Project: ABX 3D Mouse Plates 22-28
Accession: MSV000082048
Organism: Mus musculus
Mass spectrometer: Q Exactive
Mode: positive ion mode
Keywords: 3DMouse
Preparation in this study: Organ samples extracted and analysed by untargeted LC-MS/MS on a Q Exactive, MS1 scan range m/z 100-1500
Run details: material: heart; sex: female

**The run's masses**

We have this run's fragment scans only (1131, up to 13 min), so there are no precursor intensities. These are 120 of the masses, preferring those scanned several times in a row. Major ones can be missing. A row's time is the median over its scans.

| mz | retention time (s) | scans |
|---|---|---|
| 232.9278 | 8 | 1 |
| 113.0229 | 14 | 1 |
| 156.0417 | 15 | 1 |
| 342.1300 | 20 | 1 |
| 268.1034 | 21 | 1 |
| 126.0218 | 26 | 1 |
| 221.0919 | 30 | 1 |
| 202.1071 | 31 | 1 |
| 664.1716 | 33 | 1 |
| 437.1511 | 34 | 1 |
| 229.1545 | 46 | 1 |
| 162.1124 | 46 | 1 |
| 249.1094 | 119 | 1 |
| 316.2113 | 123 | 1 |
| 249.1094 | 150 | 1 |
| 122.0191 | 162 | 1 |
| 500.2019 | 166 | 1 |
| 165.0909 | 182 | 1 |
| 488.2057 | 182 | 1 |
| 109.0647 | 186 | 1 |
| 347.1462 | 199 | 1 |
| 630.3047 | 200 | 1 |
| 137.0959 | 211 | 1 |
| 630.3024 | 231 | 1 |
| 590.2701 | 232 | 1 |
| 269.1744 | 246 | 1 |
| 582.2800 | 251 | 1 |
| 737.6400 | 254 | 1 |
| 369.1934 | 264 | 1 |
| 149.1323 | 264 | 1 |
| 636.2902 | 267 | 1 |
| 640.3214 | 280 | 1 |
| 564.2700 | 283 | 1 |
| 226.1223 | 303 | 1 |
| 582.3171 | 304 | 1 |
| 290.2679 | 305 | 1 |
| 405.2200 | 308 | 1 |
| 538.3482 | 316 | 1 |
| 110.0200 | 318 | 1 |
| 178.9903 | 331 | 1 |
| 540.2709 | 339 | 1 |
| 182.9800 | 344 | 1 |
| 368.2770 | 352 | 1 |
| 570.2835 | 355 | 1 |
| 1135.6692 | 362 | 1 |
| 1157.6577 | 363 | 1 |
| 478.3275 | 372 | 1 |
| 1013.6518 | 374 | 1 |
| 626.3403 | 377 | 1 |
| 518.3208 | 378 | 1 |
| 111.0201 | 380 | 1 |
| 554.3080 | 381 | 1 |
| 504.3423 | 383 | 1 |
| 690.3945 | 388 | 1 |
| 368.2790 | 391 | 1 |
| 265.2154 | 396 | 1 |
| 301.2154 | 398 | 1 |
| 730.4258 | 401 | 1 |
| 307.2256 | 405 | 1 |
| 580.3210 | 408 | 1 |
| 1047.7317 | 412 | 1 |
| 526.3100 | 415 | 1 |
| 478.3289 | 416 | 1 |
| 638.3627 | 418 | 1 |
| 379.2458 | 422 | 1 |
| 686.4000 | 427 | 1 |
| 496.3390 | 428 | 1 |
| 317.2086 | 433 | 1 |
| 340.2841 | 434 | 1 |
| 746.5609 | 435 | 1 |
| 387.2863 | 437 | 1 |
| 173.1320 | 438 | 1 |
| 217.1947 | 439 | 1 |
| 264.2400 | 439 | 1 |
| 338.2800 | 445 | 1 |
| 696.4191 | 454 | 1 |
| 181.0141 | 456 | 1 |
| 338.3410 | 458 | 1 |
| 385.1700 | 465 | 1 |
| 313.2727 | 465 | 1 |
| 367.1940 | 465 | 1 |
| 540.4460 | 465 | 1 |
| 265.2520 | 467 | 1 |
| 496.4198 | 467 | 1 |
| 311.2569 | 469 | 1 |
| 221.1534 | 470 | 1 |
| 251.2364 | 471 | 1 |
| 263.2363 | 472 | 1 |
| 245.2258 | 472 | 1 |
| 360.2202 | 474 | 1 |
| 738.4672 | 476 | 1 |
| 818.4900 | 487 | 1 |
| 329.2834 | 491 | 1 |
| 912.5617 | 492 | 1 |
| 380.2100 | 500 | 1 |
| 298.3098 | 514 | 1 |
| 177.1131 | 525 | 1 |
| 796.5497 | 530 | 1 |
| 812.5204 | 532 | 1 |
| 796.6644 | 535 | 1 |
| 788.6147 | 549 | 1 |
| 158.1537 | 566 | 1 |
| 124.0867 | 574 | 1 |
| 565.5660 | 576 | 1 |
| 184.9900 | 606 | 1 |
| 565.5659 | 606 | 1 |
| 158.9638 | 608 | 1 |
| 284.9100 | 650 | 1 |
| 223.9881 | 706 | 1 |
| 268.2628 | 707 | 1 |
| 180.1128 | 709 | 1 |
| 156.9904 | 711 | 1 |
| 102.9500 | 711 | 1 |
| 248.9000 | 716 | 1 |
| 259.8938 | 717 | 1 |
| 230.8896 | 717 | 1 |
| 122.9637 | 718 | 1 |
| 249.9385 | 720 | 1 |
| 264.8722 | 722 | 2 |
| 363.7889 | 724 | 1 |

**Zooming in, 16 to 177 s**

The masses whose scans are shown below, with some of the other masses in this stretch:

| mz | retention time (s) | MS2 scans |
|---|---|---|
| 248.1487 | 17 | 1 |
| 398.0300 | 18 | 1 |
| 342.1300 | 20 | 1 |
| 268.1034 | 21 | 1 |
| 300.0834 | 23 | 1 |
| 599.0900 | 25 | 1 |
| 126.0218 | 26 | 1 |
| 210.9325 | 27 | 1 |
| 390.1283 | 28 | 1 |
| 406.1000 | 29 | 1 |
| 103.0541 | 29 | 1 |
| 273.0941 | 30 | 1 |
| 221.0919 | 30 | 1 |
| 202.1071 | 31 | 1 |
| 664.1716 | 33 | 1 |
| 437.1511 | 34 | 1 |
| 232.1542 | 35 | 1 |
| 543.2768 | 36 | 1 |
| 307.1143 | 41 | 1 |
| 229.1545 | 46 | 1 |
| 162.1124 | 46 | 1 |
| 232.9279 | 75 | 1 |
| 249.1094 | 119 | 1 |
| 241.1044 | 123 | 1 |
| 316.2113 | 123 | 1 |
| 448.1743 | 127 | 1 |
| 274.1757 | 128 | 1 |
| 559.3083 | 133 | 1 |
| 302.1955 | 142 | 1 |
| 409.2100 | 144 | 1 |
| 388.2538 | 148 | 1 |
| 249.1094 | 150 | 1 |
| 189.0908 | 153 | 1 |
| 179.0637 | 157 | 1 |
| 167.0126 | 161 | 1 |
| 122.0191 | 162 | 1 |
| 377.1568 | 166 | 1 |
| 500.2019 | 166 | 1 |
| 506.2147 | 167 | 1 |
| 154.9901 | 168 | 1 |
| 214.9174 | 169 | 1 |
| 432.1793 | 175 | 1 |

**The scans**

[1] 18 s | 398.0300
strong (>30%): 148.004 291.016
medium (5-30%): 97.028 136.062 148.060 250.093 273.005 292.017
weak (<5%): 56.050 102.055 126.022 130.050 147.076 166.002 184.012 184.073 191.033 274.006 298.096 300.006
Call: Fragments with one fitting formula: 148.060 C5H10NO4+, 136.062 C5H6N5+, 97.028 C5H5O2+. No confident formula. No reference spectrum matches.

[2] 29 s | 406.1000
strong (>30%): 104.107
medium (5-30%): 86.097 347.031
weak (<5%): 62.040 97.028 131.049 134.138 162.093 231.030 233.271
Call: Fragments with one fitting formula: 104.107 C5H14NO+, 86.097 C5H12N+. Often a marker: 104.107 (choline); isomers are possible. No confident formula. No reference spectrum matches.

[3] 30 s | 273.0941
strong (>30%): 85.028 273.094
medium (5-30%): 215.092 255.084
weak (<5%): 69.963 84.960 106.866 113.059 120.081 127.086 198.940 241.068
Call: Precursor loses H2O to 255.084, CH4O to 241.068. Tentative formulas, best first: C10H18NaO7+ 0.65; C16H17O2S+ 0.25. The first would be C10H18O7 as [M+Na]+. If C10H18NaO7+: fragments: 255.084 C10H16NaO6+, 241.068 C9H14NaO6+, 215.092 C10H15O5+, 113.059 C6H9O2+, 85.028 C4H5O2+. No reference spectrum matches.

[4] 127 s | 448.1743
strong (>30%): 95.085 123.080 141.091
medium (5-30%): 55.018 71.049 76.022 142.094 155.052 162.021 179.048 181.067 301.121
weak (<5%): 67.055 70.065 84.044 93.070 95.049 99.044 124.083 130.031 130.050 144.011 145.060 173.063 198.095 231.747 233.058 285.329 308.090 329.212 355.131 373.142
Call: Tentative composition C18H30N3O8S+. (p = 0.59).
Peaks: m/z 308.090 C10H18N3O6S+; m/z 301.121 C13H21N2O4S+; m/z 181.067 C10H13OS+; m/z 162.021 C5H8NO3S+; m/z 155.052 C8H11OS+; m/z 141.091 C8H13O2+; m/z 123.080 C8H11O+; m/z 95.085 C7H11+; m/z 93.070 C7H9+; m/z 76.022 C2H6NS+; m/z 71.049 C4H7O+; m/z 55.018 C3H3O+

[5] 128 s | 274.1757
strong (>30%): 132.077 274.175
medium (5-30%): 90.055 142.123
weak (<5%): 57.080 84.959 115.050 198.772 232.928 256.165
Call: Formula only (level 4): C12H23N3O4, [M+H]+.
Peaks: m/z 274.175 precursor; m/z 142.123 C8H16NO+; m/z 132.077 C4H10N3O2+; m/z 90.055 C3H8NO2+

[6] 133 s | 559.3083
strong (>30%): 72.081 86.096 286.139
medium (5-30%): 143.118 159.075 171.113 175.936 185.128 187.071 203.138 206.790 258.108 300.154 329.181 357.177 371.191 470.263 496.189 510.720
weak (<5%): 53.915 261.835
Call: Likely formula C24H42N6O9 ([M+H]+, ion C24H43N6O9+). (p = 0.92).
Peaks: m/z 371.191 C16H27N4O6+; m/z 357.177 C15H25N4O6+; m/z 286.139 C12H20N3O5+; m/z 258.108 C10H16N3O5+; m/z 203.138 C9H19N2O3+; m/z 187.071 C7H11N2O4+; m/z 185.128 C9H17N2O2+; m/z 171.113 C8H15N2O2+; m/z 143.118 C7H15N2O+; m/z 86.096 C5H12N+; m/z 72.081 C4H10N+

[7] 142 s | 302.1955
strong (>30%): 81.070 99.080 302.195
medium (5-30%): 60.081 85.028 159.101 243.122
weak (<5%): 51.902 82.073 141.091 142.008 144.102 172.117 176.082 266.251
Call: Likely formula C15H27NO5 ([M+H]+, ion C15H28NO5+). (p = 0.94).
Chance of each structure for C15H27NO5 [M+H]+: CC1CCCC(CC(=O)OC(CC(=O)[O-])C[N+](C)(C)C)O1 (in silico), p=0.12; CCC1CCC(CC(=O)OC(CC(=O)[O-])C[N+](C)(C)C)O1 (in silico), p=0.03; something else, p=0.85
Peaks: m/z 302.195 precursor; m/z 243.122 C12H19O5+ (loss of C3H9N); m/z 159.101 C8H15O3+; m/z 141.091 C8H13O2+; m/z 99.080 C6H11O+; m/z 85.028 C4H5O2+; m/z 81.070 C6H9+; m/z 60.081 C3H10N+

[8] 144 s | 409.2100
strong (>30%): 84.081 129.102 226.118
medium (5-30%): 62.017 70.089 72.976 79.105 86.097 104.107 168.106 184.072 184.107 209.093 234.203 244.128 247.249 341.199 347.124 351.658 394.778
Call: Fragments with one fitting formula: 129.102 C6H13N2O+, 104.107 C5H14NO+, 86.097 C5H12N+, 84.081 C5H10N+. Often a marker: 84.081 (lysine or pipecolate immonium); isomers are possible. No confident formula. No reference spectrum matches.

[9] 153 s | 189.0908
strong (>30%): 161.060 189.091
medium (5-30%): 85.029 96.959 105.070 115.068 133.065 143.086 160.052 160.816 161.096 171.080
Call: The ion is C12H13O2+. (p = 1.00).
Peaks: m/z 189.091 precursor; m/z 171.080 C12H11O+ (loss of H2O); m/z 161.096 C11H13O+ (loss of CO); m/z 161.060 C10H9O2+ (loss of C2H4); m/z 160.052 C10H8O2+•; m/z 143.086 C11H11+ (loss of CH2O2); m/z 133.065 C9H9O+ (loss of C3H4O); m/z 105.070 C8H9+ (loss of C4H4O2); m/z 85.029 C4H5O2+

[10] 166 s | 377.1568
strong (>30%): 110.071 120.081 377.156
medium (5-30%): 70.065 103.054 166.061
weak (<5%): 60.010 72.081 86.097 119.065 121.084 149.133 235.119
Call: Fragments with one fitting formula: 120.081 C8H10N+, 110.071 C5H8N3+, 103.054 C8H7+, 70.065 C4H8N+. Often a marker: 120.081 (phenylalanine immonium), 110.071 (histidine immonium); isomers are possible. No confident formula. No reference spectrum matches.

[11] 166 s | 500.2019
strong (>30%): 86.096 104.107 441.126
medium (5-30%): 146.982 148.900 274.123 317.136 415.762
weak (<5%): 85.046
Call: Fragments with one fitting formula: 104.107 C5H14NO+, 86.096 C5H12N+. Often a marker: 104.107 (choline), 86.096 (leucine or isoleucine immonium); isomers are possible. No confident formula. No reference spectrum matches.

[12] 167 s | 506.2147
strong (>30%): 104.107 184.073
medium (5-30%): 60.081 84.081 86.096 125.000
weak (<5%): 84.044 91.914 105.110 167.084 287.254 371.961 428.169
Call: Fragments with one fitting formula: 104.107 C5H14NO+, 86.096 C5H12N+, 84.081 C5H10N+, 60.081 C3H10N+. Often a marker: 104.107 (choline); isomers are possible. Tentative formulas, best first: C22H37NO10P+ 0.36. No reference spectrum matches.

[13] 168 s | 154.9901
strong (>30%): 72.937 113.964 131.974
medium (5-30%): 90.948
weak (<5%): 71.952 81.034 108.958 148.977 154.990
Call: Likely inorganic or metal-containing ion. (p = 0.80)

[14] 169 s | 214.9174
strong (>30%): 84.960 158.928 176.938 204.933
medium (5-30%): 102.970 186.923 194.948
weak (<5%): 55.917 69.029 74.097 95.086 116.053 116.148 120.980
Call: Likely inorganic or metal-containing ion. (p = 0.80)

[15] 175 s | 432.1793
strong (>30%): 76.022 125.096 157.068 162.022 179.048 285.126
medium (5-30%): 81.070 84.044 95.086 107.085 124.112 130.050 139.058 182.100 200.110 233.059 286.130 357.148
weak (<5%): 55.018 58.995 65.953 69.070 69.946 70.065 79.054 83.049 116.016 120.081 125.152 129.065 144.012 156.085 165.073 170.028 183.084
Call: Likely formula C18H29N3O7S ([M+H]+, ion C18H30N3O7S+). (p = 0.88). Class: Carboxylic acids and derivatives.
Peaks: m/z 357.148 C16H25N2O5S+ (loss of C2H5NO2); m/z 285.126 C13H21N2O3S+; m/z 200.110 C10H18NOS+; m/z 182.100 C10H16NS+; m/z 162.022 C5H8NO3S+; m/z 157.068 C8H13OS+; m/z 144.012 C5H6NO2S+; m/z 139.058 C8H11S+; m/z 130.050 C5H8NO3+; m/z 125.096 C8H13O+; m/z 124.112 C8H14N+; m/z 107.085 C8H11+; m/z 95.086 C7H11+; m/z 84.044 C4H6NO+; m/z 81.070 C6H9+; m/z 79.054 C6H7+; m/z 76.022 C2H6NS+

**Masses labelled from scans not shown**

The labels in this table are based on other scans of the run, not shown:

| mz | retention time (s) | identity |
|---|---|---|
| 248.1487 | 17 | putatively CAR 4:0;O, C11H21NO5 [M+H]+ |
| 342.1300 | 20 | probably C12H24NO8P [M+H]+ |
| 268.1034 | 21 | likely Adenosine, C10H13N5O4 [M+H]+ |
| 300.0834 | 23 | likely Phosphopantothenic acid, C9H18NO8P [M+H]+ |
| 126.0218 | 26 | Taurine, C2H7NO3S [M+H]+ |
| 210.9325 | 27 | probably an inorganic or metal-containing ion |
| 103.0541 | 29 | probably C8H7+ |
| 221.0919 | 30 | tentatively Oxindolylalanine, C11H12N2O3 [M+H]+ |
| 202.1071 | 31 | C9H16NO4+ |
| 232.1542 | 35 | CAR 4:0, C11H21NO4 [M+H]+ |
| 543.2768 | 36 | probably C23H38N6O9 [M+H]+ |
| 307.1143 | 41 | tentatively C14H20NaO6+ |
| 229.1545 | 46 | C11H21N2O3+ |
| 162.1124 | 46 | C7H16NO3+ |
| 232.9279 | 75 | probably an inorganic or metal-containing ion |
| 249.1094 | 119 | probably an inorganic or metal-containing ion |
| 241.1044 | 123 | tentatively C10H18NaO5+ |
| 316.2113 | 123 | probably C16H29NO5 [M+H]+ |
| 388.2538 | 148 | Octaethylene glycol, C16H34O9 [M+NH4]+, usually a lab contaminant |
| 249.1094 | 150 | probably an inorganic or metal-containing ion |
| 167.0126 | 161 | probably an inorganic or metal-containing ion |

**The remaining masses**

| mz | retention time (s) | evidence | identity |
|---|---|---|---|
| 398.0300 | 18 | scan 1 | unknown |
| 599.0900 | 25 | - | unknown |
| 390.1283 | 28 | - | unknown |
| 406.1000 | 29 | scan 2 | unknown |
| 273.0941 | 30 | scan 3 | unknown |
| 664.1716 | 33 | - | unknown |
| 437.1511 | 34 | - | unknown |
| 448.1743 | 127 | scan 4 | tentatively C18H30N3O8S+ |
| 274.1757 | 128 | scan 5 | probably C12H23N3O4 [M+H]+ |
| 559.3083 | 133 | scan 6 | probably C24H42N6O9 [M+H]+ |
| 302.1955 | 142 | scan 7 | probably C15H27NO5 [M+H]+ |
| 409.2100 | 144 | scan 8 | unknown |
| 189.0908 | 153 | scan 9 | C12H13O2+ |
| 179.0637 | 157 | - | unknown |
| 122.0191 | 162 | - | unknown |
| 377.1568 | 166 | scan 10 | unknown |
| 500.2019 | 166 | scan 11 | unknown |
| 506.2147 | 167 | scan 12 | unknown |
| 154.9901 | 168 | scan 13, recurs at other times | probably an inorganic or metal-containing ion (perhaps background, or a peak's tail) |
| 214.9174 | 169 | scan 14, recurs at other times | probably an inorganic or metal-containing ion (perhaps background, or a peak's tail) |
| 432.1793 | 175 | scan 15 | probably C18H29N3O7S [M+H]+ |